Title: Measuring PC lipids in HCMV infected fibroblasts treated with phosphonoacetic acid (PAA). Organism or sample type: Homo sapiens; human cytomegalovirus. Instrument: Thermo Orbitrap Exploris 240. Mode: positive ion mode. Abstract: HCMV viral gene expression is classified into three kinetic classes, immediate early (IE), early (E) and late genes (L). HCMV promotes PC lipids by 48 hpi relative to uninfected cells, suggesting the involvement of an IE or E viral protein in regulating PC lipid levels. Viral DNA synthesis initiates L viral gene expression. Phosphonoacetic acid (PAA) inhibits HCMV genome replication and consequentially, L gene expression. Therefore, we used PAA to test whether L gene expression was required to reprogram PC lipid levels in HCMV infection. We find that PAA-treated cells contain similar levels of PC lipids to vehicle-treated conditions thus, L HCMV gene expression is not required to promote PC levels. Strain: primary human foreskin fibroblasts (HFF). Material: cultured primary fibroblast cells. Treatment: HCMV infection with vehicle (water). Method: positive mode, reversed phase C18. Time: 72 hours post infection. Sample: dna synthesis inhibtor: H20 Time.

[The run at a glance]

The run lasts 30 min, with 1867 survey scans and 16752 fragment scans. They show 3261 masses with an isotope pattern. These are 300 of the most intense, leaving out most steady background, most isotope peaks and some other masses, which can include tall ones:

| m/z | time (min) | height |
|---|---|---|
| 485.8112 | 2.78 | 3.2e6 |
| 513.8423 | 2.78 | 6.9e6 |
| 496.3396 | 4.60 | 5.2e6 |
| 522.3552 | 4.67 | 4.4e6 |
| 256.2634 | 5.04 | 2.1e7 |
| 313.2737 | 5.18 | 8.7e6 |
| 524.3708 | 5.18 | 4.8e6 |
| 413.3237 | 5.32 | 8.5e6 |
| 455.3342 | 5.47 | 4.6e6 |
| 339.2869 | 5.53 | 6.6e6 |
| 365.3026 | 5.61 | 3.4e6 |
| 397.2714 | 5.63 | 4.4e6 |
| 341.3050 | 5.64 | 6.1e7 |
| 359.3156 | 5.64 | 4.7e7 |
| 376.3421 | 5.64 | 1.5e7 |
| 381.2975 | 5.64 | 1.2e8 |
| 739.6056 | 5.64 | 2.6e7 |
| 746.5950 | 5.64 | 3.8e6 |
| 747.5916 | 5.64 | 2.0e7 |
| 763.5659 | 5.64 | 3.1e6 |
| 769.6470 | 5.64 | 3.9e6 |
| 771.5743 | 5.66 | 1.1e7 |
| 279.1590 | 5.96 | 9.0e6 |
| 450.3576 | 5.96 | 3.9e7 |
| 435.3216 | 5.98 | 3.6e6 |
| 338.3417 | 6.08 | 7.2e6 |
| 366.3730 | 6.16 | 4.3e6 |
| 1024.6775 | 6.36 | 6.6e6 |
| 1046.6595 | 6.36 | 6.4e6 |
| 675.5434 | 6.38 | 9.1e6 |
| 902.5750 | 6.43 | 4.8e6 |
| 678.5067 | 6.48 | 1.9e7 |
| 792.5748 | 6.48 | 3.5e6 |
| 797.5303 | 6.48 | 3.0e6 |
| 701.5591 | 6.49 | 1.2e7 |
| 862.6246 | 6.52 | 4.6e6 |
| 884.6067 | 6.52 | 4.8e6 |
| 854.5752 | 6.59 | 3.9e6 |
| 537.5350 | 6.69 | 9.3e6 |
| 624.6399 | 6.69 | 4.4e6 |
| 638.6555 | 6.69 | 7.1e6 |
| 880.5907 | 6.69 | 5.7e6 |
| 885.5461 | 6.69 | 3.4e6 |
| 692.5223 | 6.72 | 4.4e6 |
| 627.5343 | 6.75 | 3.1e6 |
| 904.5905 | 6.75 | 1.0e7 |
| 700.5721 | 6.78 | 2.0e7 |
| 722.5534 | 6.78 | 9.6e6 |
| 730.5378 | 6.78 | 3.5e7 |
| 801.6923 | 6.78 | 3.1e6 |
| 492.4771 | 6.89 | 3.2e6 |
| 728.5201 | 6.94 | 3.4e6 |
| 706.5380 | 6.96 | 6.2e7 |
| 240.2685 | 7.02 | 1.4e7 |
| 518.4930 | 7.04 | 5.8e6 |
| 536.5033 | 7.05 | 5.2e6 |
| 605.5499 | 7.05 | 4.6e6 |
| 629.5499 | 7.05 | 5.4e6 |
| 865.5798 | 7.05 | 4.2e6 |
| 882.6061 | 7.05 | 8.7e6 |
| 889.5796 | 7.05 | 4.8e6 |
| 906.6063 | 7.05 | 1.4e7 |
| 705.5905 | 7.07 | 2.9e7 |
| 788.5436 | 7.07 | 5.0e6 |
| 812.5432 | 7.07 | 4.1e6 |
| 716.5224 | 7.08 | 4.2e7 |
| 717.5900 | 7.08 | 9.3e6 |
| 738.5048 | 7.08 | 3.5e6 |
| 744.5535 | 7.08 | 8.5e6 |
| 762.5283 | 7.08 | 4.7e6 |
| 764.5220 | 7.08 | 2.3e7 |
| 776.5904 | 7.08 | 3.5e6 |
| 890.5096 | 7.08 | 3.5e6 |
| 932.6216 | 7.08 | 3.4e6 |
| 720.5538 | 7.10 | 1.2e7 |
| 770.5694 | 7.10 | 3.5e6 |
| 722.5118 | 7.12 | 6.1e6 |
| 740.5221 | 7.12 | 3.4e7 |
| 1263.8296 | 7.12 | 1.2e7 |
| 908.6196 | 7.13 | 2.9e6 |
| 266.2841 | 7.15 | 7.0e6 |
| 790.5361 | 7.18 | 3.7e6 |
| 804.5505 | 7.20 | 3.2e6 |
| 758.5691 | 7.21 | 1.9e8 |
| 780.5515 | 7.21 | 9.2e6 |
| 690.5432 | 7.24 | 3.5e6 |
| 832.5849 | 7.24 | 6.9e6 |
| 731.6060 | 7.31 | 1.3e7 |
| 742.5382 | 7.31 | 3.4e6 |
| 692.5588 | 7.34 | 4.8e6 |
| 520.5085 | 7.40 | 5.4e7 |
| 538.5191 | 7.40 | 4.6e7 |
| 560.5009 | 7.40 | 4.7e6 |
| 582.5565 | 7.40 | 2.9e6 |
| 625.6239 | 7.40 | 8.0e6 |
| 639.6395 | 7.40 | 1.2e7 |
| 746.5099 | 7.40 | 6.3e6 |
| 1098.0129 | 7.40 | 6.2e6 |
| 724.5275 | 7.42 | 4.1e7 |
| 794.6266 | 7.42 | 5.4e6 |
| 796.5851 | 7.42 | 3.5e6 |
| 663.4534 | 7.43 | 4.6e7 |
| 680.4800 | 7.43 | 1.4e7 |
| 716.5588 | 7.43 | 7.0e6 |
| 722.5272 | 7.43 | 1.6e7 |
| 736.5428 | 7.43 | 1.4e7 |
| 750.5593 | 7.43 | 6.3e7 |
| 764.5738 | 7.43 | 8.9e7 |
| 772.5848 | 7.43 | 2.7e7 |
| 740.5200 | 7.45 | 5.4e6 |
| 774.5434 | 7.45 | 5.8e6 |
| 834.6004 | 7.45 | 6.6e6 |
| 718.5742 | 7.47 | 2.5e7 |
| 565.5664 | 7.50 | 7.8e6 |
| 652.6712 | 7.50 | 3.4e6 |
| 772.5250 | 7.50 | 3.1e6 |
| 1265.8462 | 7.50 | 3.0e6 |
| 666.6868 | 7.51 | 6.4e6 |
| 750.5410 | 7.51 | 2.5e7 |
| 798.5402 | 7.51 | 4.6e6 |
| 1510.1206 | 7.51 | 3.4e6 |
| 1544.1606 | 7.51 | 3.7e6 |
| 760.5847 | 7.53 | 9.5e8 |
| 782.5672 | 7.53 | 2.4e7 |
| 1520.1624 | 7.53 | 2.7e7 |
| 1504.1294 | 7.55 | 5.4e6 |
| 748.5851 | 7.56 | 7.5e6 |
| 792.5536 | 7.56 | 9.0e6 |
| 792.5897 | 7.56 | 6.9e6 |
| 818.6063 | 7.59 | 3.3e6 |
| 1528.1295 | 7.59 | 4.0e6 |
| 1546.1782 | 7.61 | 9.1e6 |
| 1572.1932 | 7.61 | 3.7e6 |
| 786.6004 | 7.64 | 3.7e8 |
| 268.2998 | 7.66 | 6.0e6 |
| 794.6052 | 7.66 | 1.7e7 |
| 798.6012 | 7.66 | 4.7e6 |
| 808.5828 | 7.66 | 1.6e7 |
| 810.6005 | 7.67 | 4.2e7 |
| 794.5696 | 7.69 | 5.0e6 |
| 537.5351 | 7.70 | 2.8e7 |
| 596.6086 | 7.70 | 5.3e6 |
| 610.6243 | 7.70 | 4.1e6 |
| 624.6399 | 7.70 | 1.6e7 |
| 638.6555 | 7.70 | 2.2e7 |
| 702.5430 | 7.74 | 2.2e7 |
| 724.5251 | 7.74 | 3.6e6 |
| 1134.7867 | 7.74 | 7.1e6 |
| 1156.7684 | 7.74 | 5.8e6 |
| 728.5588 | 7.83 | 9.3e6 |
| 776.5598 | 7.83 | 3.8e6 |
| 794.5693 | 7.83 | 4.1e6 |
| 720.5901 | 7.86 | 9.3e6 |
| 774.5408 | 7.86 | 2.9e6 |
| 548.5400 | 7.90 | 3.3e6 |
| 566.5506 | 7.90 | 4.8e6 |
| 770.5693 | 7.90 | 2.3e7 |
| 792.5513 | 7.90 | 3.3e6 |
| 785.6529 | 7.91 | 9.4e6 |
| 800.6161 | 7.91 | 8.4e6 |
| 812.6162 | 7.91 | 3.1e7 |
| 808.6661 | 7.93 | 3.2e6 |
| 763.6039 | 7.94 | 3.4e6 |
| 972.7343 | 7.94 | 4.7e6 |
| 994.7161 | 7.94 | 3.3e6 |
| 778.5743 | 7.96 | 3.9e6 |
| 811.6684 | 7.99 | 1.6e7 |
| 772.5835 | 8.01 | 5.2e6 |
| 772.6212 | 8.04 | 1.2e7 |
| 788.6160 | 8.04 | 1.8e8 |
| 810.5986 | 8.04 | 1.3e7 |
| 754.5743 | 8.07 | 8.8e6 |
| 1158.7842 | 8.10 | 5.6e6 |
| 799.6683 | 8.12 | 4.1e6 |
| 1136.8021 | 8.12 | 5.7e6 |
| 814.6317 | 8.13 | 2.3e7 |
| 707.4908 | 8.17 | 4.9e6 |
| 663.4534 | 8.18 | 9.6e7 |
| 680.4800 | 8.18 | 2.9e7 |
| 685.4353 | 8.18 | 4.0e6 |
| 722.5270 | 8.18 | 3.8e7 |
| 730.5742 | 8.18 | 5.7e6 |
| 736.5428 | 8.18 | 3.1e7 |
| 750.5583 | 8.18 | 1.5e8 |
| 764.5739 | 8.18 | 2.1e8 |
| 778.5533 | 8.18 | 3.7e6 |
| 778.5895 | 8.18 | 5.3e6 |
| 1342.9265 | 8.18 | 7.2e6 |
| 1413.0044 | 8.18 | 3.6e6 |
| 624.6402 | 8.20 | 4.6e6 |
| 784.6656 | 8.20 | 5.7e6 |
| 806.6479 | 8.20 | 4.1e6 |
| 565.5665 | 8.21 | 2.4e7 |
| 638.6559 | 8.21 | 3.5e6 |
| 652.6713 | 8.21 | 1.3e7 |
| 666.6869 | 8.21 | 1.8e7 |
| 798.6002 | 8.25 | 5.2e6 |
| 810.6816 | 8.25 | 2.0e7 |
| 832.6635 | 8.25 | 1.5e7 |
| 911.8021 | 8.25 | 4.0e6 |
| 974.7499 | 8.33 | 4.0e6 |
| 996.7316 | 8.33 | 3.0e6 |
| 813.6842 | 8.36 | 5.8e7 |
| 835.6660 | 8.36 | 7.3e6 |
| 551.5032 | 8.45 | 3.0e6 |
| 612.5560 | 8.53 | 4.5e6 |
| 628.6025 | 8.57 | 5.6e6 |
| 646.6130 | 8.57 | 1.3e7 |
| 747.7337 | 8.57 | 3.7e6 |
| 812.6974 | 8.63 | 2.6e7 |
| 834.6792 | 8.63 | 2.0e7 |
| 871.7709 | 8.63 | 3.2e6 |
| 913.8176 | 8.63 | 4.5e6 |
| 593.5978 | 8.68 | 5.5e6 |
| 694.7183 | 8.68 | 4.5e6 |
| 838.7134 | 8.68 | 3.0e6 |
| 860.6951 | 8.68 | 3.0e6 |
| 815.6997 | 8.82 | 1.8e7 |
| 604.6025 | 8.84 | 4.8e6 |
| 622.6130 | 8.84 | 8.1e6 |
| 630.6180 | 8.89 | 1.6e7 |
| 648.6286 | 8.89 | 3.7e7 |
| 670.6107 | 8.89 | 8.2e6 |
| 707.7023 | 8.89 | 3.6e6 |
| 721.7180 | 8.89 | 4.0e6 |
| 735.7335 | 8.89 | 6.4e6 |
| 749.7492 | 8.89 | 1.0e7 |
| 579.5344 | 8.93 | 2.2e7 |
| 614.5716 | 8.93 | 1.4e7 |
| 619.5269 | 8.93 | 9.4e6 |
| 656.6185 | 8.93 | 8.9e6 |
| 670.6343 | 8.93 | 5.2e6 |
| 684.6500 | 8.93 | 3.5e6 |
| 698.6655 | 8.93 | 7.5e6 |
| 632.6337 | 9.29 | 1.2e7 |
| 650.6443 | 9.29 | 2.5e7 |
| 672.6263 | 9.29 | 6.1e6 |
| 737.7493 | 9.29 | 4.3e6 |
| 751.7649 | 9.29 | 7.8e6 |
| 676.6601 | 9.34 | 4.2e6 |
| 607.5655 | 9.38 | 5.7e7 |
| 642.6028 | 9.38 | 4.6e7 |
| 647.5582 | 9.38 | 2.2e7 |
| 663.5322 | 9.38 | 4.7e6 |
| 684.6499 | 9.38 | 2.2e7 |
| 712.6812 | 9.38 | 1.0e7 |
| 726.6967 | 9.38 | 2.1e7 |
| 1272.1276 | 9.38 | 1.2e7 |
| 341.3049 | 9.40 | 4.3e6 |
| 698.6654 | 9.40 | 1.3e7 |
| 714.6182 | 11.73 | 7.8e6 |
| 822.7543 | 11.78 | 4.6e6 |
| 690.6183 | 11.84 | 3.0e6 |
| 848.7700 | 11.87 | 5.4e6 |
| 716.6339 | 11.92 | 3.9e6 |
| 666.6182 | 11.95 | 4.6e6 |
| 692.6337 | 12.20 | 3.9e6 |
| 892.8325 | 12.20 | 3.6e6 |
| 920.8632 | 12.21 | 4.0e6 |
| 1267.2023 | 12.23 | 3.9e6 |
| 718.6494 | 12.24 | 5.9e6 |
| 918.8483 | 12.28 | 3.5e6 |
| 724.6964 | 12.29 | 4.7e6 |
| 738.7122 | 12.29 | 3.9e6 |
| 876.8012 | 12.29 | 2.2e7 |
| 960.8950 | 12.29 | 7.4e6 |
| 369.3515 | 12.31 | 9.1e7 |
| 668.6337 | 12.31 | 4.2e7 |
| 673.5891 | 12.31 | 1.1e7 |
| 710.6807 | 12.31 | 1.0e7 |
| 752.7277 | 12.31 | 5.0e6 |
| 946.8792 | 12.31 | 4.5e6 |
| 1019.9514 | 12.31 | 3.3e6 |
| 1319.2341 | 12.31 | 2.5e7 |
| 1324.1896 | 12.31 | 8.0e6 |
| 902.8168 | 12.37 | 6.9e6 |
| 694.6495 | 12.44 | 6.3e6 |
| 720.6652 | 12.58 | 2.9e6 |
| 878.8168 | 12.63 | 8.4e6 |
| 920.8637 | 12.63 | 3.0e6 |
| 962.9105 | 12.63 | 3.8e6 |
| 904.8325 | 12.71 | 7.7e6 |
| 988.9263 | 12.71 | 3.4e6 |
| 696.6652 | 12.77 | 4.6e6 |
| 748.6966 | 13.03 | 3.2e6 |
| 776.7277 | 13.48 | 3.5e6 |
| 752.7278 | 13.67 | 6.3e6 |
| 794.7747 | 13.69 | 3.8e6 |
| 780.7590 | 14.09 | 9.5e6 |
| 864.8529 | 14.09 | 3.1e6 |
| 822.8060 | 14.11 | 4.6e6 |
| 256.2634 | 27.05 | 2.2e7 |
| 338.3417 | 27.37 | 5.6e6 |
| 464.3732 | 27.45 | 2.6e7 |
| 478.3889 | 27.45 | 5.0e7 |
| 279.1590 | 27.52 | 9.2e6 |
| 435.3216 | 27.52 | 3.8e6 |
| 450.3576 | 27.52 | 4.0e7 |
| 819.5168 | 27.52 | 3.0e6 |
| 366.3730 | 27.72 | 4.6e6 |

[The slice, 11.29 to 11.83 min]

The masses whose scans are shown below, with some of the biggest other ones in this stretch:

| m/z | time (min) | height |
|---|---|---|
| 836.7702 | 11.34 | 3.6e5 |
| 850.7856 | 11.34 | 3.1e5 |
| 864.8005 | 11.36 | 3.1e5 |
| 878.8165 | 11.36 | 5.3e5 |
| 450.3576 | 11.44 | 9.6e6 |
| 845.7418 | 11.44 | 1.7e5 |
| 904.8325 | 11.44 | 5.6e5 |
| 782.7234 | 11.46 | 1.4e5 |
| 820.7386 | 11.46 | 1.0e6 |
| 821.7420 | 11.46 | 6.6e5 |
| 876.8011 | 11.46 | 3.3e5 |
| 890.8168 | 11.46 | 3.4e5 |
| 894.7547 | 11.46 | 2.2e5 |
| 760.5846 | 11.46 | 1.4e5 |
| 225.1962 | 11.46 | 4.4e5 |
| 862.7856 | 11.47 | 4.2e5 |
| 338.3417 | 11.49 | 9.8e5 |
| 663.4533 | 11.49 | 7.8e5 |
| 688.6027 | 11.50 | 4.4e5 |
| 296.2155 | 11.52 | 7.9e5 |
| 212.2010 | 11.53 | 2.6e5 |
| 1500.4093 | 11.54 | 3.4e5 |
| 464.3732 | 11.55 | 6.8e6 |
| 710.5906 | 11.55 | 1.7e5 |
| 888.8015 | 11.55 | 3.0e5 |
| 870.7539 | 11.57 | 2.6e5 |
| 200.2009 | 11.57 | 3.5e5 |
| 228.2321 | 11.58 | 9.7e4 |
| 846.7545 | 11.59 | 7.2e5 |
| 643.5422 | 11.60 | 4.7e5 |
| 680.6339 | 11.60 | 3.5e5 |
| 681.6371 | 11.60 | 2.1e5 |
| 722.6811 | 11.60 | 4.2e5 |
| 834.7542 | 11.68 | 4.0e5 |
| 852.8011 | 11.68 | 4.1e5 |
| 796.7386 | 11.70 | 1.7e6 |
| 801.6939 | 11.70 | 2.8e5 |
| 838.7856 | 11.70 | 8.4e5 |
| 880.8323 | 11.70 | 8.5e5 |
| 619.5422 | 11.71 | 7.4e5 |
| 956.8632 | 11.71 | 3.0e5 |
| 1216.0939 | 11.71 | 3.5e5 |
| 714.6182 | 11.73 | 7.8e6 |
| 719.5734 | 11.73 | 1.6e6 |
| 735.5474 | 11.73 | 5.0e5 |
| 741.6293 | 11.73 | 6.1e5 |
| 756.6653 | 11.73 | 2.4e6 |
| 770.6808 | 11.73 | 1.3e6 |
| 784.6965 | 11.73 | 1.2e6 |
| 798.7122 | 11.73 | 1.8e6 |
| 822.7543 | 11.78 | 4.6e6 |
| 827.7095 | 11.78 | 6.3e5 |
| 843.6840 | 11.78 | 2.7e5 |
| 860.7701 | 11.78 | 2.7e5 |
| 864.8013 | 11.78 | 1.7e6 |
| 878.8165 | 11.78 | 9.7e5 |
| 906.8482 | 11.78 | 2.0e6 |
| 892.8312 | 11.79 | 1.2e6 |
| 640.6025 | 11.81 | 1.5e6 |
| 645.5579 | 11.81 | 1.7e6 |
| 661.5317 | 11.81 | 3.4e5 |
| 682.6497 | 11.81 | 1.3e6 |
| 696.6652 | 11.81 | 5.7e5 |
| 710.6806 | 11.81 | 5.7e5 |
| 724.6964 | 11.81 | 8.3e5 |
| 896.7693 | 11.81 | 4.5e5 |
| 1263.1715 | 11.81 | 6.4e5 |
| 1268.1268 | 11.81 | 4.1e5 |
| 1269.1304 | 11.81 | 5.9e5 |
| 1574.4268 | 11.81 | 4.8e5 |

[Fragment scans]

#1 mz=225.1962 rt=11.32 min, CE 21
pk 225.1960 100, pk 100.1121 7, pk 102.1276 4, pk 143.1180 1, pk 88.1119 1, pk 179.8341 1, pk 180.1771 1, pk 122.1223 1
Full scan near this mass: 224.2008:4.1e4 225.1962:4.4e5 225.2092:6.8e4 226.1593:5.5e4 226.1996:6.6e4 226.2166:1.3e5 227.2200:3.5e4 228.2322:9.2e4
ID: C13H24N2O, seen as [M+H]+; assigned to Dicyclohexylurea, O=C(NC1CCCCC1)NC1CCCCC1. Confidence 0.92. Class: Organic carbonic acids and derivatives.
Assigned peaks: 88.1119 = C5H14N+; 100.1121 = C6H14N+ (piece *NC1CCCCC1); 102.1276 = C6H16N+; 143.1180 = C7H15N2O+ (piece *NC(=O)NC1CCCCC1); 225.1960 = C13H25N2O+ precursor
Structure candidates for C13H24N2O [M+H]+, most likely first: Dicyclohexylurea, O=C(NC1CCCCC1)NC1CCCCC1 (0.92); other (0.08)

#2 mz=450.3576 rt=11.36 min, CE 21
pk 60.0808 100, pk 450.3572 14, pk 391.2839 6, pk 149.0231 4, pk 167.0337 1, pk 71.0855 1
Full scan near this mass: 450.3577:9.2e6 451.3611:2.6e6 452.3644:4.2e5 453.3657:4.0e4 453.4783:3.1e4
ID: Composition C27H48NO4+; not identified further. Confidence 0.97.
Assigned peaks: 60.0808 = C3H10N+; 149.0231 = C8H5O3+; 391.2839 = C24H39O4+; 450.3572 = C27H48NO4+ precursor

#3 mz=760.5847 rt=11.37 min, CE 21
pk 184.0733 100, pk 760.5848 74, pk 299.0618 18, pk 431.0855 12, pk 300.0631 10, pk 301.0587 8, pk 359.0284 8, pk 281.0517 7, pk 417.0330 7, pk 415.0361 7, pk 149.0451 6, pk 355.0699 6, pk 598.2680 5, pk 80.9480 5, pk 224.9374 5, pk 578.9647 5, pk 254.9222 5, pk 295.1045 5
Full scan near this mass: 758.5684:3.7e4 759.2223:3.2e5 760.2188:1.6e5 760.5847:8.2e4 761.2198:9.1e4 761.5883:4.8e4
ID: C42H83NO8P+; most likely C42H82NO8P as [M+H]+. No structure assigned. Confidence 0.92. Class: Glycerophospholipids.
Assigned peaks: 149.0451 = C5H9O5+; 184.0733 = C5H15NO4P+; 760.5848 = C42H83NO8P+ precursor

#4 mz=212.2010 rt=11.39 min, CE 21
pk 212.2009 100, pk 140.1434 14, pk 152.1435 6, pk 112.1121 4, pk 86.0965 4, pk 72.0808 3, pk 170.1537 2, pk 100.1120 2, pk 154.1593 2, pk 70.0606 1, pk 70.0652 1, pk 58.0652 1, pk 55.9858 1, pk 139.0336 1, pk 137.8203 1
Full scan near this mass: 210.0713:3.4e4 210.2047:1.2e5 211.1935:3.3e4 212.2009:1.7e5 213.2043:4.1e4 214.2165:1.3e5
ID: Composition C13H26NO+; not identified further. Confidence 0.99.
Assigned peaks: 58.0652 = C3H8N+; 70.0652 = C4H8N+; 72.0808 = C4H10N+; 86.0965 = C5H12N+; 100.1120 = C6H14N+; 112.1121 = C7H14N+; 140.1434 = C9H18N+; 152.1435 = C10H18N+; 154.1593 = C10H20N+; 170.1537 = C10H20NO+; 212.2009 = C13H26NO+ precursor

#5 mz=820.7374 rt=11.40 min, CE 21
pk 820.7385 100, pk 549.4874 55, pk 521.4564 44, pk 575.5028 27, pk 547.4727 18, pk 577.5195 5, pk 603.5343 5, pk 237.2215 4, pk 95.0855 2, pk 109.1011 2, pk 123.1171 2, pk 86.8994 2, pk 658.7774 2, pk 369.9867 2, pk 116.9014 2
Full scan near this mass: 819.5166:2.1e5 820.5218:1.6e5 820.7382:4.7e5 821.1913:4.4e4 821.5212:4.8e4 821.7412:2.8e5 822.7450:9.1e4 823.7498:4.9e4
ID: Lipid: TG 48:2 (C51H94O6, [M+NH4]+). Only the total of carbons and double bonds is known.
Assigned peaks: 95.0855 = C7H11+; 237.2215 = C16H29O+; 521.4564 = C33H61O4+; 547.4727 = C35H63O4+; 549.4874 = C35H65O4+; 575.5028 = C37H67O4+; 577.5195 = C37H69O4+; 603.5343 = C39H71O4+; 820.7385 = C51H98NO6+ precursor

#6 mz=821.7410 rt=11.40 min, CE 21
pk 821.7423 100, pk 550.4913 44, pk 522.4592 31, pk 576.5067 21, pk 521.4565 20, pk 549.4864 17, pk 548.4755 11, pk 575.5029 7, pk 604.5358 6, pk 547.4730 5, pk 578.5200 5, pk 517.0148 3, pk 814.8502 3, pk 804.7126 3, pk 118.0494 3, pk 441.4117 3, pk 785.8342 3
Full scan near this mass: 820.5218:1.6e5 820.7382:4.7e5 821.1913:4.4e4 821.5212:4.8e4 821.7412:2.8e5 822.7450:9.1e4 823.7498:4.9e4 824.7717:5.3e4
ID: Ion formula probably C51H98NO6+. The selected precursor is its M+1 isotope peak.

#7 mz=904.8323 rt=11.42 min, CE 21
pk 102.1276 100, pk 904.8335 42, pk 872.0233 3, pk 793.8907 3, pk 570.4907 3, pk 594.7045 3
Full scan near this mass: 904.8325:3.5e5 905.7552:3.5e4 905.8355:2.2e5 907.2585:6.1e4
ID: Composition C57H110NO6+; not identified further. Confidence 0.93.

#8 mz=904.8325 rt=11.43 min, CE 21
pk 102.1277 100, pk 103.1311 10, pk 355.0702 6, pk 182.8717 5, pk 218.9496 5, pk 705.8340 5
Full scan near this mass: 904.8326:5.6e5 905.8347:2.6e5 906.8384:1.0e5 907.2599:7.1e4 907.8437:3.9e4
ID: Composition C57H110NO6+; not identified further. Confidence 0.93. Class: Glycerolipids.

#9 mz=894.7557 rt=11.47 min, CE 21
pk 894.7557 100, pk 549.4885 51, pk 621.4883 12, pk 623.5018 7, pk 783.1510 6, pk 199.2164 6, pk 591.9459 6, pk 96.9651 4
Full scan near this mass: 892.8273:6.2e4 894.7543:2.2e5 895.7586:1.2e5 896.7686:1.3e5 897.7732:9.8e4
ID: Level 3: TG 54:7 | C57H96O6 | [M+NH4]+.
Assigned peaks: 549.4885 = C35H65O4+; 621.4883 = C41H65O4+; 623.5018 = C41H67O4+; 894.7557 = C57H100NO6+ precursor

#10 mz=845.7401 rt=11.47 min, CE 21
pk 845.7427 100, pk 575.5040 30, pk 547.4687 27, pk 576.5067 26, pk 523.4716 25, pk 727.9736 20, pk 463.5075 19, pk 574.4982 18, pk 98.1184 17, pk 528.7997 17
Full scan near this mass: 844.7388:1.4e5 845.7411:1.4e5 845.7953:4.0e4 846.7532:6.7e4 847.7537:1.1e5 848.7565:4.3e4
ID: Ion formula probably C53H98NO6+. The selected precursor is its M+1 isotope peak.

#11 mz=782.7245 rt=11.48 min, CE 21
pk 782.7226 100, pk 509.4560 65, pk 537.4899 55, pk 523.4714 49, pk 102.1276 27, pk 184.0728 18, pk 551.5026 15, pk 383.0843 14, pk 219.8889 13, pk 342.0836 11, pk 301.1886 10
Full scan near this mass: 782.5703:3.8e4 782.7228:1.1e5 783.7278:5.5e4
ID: Composition C48H96NO6+; not identified further. Confidence 1.00. Class: Glycerolipids.
Assigned peaks: 509.4560 = C32H61O4+; 523.4714 = C33H63O4+; 551.5026 = C35H67O4+; 782.7226 = C48H96NO6+ precursor

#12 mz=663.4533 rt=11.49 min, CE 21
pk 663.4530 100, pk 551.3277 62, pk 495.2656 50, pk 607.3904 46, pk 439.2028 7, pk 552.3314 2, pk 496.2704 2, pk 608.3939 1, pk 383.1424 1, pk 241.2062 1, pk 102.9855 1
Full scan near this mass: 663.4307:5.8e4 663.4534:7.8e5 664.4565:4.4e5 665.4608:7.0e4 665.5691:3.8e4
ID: Putatively Tris(2,4-di-tert-butylphenyl)phosphate (C42H63O4P, [M+H]+): CC(C)(C)c1ccc(OP(=O)(Oc2ccc(C(C)(C)C)cc2C(C)(C)C)Oc2ccc(C(C)(C)C)cc2C(C)(C)C)c(C(C)(C)C)c1.
Assigned peaks: 439.2028 = C26H32O4P+; 495.2656 = C30H40O4P+; 551.3277 = C34H48O4P+; 607.3904 = C38H56O4P+; 663.4530 = C42H64O4P+ precursor

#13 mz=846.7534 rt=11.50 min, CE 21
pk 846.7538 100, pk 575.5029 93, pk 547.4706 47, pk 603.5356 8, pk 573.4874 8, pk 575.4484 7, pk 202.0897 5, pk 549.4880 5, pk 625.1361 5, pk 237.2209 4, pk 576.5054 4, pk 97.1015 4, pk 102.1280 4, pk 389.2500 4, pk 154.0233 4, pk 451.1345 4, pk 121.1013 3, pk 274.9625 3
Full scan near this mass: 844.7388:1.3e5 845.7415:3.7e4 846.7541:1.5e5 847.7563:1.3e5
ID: [M+NH4]+ of TG 50:3, C53H96O6 (rule-based lipid annotation). Sum composition; the individual chains are not resolved.
Assigned peaks: 97.1015 = C7H13+; 237.2209 = C16H29O+; 547.4706 = C35H63O4+; 549.4880 = C35H65O4+; 573.4874 = C37H65O4+; 575.5029 = C37H67O4+; 603.5356 = C39H71O4+; 846.7538 = C53H100NO6+ precursor

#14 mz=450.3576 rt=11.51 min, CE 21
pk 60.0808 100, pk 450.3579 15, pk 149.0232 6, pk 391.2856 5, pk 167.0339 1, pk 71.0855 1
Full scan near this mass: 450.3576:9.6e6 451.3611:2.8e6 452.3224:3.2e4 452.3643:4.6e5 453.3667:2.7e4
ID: Composition C27H48NO4+; not identified further. Confidence 0.97.
Assigned peaks: 60.0808 = C3H10N+; 149.0232 = C8H5O3+; 450.3579 = C27H48NO4+ precursor

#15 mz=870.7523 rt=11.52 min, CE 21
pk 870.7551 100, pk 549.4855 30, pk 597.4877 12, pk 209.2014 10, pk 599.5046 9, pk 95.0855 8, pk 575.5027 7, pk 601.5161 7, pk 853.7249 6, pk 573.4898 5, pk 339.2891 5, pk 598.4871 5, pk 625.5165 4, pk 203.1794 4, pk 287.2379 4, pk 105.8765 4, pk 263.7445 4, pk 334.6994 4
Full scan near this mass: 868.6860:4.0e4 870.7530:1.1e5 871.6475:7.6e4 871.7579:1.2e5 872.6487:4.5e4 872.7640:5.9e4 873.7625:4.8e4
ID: triacylglycerol; TG 52:5; C55H96O6; [M+NH4]+.
Assigned peaks: 95.0855 = C7H11+; 203.1794 = C15H23+; 339.2891 = C21H39O3+; 575.5027 = C37H67O4+; 597.4877 = C39H65O4+; 599.5046 = C39H67O4+; 870.7551 = C55H100NO6+ precursor

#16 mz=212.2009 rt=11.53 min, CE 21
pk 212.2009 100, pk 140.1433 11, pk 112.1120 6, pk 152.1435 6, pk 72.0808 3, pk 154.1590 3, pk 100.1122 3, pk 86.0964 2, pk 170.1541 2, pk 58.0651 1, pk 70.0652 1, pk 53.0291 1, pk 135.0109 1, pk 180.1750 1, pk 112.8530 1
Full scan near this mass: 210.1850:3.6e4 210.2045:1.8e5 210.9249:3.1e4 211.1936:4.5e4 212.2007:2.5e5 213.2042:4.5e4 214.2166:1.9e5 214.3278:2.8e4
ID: Composition C13H26NO+; not identified further. Confidence 0.99.
Assigned peaks: 58.0651 = C3H8N+; 70.0652 = C4H8N+; 72.0808 = C4H10N+; 86.0964 = C5H12N+; 100.1122 = C6H14N+; 112.1120 = C7H14N+; 140.1433 = C9H18N+; 152.1435 = C10H18N+; 154.1590 = C10H20N+; 170.1541 = C10H20NO+; 180.1750 = C12H22N+; 212.2009 = C13H26NO+ precursor

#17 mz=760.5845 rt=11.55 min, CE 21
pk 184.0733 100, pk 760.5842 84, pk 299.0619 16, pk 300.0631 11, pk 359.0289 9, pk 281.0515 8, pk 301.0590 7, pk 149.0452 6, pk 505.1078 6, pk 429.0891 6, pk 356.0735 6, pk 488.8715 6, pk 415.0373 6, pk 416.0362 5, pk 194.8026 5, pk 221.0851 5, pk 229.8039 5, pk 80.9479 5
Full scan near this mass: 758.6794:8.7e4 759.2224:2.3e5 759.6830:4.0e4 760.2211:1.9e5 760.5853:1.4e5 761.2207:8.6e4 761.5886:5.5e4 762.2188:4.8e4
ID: C42H83NO8P+; most likely C42H82NO8P as [M+H]+. No structure assigned. Confidence 0.85. Class: Glycerophospholipids. The spectrum may be mixed.
Assigned peaks: 149.0452 = C5H9O5+; 184.0733 = C5H15NO4P+; 760.5842 = C42H83NO8P+ precursor

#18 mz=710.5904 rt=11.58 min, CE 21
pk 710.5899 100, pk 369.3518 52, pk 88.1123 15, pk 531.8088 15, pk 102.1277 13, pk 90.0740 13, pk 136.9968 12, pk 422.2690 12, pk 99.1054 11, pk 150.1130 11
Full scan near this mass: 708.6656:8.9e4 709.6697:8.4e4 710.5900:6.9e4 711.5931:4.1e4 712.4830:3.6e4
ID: Formula: undetermined. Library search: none.

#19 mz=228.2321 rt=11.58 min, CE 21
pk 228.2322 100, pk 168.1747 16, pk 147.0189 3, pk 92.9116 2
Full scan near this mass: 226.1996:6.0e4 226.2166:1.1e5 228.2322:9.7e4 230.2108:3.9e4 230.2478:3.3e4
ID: Composition C14H30NO+; not identified further. Confidence 0.92.
Assigned peaks: 168.1747 = C11H22N+; 228.2322 = C14H30NO+ precursor

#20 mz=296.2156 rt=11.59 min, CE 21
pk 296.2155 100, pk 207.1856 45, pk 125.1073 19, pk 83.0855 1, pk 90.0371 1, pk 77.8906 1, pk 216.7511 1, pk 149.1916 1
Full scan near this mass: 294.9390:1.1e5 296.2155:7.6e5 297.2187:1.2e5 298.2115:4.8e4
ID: Best formula C16H29N3S as [M+H]+; not identified further.
Assigned peaks: 125.1073 = C7H13N2+; 207.1856 = C13H23N2+; 296.2155 = C16H30N3S+ precursor

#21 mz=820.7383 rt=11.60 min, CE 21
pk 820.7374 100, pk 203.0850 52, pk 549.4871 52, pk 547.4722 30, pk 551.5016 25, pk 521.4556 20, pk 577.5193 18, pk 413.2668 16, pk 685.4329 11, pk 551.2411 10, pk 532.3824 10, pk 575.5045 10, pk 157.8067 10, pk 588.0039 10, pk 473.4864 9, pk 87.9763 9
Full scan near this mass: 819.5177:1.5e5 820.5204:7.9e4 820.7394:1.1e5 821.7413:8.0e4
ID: [M+NH4]+ of TG 48:2, C51H94O6 (rule-based lipid annotation).
Assigned peaks: 203.0850 = C16H11+; 521.4556 = C33H61O4+; 547.4722 = C35H63O4+; 549.4871 = C35H65O4+; 575.5045 = C37H67O4+; 577.5193 = C37H69O4+; 820.7374 = C51H98NO6+ precursor

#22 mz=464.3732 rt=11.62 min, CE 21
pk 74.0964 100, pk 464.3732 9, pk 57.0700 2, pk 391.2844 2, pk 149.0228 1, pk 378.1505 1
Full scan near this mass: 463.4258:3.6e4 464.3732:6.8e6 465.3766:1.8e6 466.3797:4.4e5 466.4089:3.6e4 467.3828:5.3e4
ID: Ion formula probably C28H50NO4+. Confidence 0.78.
Assigned peaks: 74.0964 = C4H12N+; 464.3732 = C28H50NO4+ precursor

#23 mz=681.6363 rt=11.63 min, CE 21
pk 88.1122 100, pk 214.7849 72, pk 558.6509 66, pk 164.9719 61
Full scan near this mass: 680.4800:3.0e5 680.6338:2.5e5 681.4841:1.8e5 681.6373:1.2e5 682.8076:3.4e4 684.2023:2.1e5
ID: Likely inorganic or metal-containing ion. Confidence 0.65. The spectrum may be mixed.

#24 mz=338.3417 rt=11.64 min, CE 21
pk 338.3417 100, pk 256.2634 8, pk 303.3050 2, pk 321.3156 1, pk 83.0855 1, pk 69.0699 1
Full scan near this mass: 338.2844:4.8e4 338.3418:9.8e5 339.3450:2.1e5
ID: Composition C22H44NO+; not identified further. Confidence 0.99.
Assigned peaks: 69.0699 = C5H9+; 83.0855 = C6H11+; 256.2634 = C16H34NO+; 303.3050 = C22H39+; 321.3156 = C22H41O+; 338.3417 = C22H44NO+ precursor
Structure candidates for C22H43NO [M+H]+, most likely first: N-cyclohexylhexadecanamide, CCCCCCCCCCCCCCCC(=O)NC1CCCCC1 (0.26); other (0.74)

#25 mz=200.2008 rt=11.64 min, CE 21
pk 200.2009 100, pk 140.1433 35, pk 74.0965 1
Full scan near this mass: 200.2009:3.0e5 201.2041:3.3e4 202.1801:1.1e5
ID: Composition C12H26NO+; not identified further. Confidence 1.00.
Assigned peaks: 140.1433 = C9H18N+; 200.2009 = C12H26NO+ precursor

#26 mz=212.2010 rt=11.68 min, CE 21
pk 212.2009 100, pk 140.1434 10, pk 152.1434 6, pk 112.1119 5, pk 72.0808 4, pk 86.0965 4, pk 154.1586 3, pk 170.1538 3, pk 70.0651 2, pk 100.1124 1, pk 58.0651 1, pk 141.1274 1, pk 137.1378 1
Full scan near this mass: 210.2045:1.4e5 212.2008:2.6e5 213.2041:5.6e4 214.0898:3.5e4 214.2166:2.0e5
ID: Composition C13H26NO+; not identified further. Confidence 0.99.
Assigned peaks: 58.0651 = C3H8N+; 70.0651 = C4H8N+; 72.0808 = C4H10N+; 86.0965 = C5H12N+; 100.1124 = C6H14N+; 112.1119 = C7H14N+; 140.1434 = C9H18N+; 141.1274 = C9H17O+; 152.1434 = C10H18N+; 154.1586 = C10H20N+; 170.1538 = C10H20NO+; 212.2009 = C13H26NO+ precursor

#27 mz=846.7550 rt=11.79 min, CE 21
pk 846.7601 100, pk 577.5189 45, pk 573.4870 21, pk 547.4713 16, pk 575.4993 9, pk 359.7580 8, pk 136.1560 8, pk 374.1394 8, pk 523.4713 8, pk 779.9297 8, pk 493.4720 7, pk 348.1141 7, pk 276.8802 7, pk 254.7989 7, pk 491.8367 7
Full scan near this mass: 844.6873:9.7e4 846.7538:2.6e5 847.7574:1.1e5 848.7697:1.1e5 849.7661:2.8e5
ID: Level 3: TG 50:3 | C53H96O6 | [M+NH4]+.
Assigned peaks: 523.4713 = C33H63O4+; 547.4713 = C35H63O4+; 573.4870 = C37H65O4+; 577.5189 = C37H69O4+; 846.7601 = C53H100NO6+ precursor

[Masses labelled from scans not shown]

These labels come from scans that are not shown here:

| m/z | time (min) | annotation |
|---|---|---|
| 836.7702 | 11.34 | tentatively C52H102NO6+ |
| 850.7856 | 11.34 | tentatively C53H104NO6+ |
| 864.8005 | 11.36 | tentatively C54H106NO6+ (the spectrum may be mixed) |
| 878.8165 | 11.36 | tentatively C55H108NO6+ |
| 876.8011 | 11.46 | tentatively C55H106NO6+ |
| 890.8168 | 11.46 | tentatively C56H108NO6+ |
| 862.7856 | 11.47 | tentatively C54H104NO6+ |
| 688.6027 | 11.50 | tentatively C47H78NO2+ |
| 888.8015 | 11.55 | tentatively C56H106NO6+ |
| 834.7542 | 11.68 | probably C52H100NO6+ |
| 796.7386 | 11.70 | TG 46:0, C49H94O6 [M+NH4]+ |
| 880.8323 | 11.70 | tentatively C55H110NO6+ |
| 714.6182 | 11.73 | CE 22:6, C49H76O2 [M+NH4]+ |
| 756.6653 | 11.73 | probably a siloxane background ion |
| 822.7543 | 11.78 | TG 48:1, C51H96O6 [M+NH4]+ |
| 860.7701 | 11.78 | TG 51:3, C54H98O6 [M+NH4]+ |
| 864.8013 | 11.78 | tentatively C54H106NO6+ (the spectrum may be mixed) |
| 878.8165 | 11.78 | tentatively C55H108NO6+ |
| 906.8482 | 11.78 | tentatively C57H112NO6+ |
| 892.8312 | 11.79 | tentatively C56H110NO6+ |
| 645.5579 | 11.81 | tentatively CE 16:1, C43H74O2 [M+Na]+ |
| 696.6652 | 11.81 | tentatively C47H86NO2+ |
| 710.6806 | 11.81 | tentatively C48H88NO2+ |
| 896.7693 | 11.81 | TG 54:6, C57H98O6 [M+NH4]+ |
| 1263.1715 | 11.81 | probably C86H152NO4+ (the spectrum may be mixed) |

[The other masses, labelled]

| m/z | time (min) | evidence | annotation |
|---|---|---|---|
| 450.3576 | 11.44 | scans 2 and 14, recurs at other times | C27H48NO4+ (perhaps background, or a peak's tail) |
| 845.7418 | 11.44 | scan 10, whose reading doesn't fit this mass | unassigned |
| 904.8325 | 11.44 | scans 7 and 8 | C57H110NO6+ |
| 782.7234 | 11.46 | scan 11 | C48H96NO6+ |
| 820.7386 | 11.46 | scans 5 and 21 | TG 48:2, C51H94O6 [M+NH4]+ |
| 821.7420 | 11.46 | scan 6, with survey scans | probably an isotope peak of 820.7386 |
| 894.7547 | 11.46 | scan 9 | TG 54:7, C57H96O6 [M+NH4]+ |
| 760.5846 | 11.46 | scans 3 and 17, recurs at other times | probably C42H82NO8P [M+H]+ (perhaps background, or a peak's tail) |
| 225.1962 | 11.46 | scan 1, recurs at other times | Dicyclohexylurea, C13H24N2O [M+H]+, usually a lab contaminant (perhaps background, or a peak's tail) |
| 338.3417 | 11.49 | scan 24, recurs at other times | C22H44NO+ (perhaps background, or a peak's tail) |
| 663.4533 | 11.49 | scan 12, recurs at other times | putatively Tris(2,4-di-tert-butylphenyl)phosphate, C42H63O4P [M+H]+, usually a lab contaminant (perhaps background, or a peak's tail) |
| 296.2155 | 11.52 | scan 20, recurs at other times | probably C16H29N3S [M+H]+ (perhaps background, or a peak's tail) |
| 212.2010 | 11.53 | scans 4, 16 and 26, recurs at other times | C13H26NO+ (perhaps background, or a peak's tail) |
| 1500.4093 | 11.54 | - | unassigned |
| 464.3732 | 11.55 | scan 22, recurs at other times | tentatively C28H50NO4+ (perhaps background, or a peak's tail) |
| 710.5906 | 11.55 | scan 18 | unassigned |
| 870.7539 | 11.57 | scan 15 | TG 52:5, C55H96O6 [M+NH4]+ |
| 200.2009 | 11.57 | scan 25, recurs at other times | C12H26NO+ (perhaps background, or a peak's tail) |
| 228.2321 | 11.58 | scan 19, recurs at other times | C14H30NO+ (perhaps background, or a peak's tail) |
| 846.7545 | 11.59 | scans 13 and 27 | TG 50:3, C53H96O6 [M+NH4]+ |
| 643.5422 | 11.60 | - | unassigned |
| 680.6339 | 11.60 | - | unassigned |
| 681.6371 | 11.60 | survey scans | probably an isotope peak of 680.6339 |
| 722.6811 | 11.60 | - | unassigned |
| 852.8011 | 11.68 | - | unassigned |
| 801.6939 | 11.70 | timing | probably [M+Na]+ of the molecule that gives 796.7386 (TG 46:0) |
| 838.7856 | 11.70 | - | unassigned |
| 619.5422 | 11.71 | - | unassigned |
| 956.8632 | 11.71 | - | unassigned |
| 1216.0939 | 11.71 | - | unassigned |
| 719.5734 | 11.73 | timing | probably [M+Na]+ of the molecule that gives 714.6182 (CE 22:6) |
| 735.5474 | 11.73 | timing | probably [M+K]+ of the molecule that gives 714.6182 (CE 22:6) |
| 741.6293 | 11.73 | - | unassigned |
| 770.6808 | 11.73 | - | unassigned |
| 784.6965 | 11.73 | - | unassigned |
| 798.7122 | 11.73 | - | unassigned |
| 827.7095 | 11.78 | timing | probably [M+Na]+ of the molecule that gives 822.7543 (TG 48:1) |
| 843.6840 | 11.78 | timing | probably [M+K]+ of the molecule that gives 822.7543 (TG 48:1) |
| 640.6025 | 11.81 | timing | probably [M+NH4]+ of the molecule that gives 645.5579 (tentatively CE 16:1) |
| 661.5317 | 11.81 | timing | probably [M+K]+ of the molecule that gives 645.5579 (tentatively CE 16:1) |
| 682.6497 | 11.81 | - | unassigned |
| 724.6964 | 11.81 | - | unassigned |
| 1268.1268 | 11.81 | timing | probably [2M+Na]+ of the molecule that gives 645.5579 (tentatively CE 16:1) |
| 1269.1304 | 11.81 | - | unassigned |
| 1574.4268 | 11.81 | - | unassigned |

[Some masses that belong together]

- At 11.70 min, 2 masses probably come from one molecule, TG 46:0 (C49H94O6): 796.7386 [M+NH4]+ and 801.6939 [M+Na]+.
- At 11.73 min, 3 masses probably come from one molecule, CE 22:6 (C49H76O2): 714.6182 [M+NH4]+, 719.5734 [M+Na]+ and 735.5474 [M+K]+.
- At 11.78 min, 3 masses probably come from one molecule, TG 48:1 (C51H96O6): 822.7543 [M+NH4]+, 827.7095 [M+Na]+ and 843.6840 [M+K]+.
- At 11.81 min, 4 masses probably come from one molecule, tentatively CE 16:1 (C43H74O2): 645.5579 [M+Na]+, 640.6025 [M+NH4]+, 661.5317 [M+K]+ and 1268.1268 [2M+Na]+.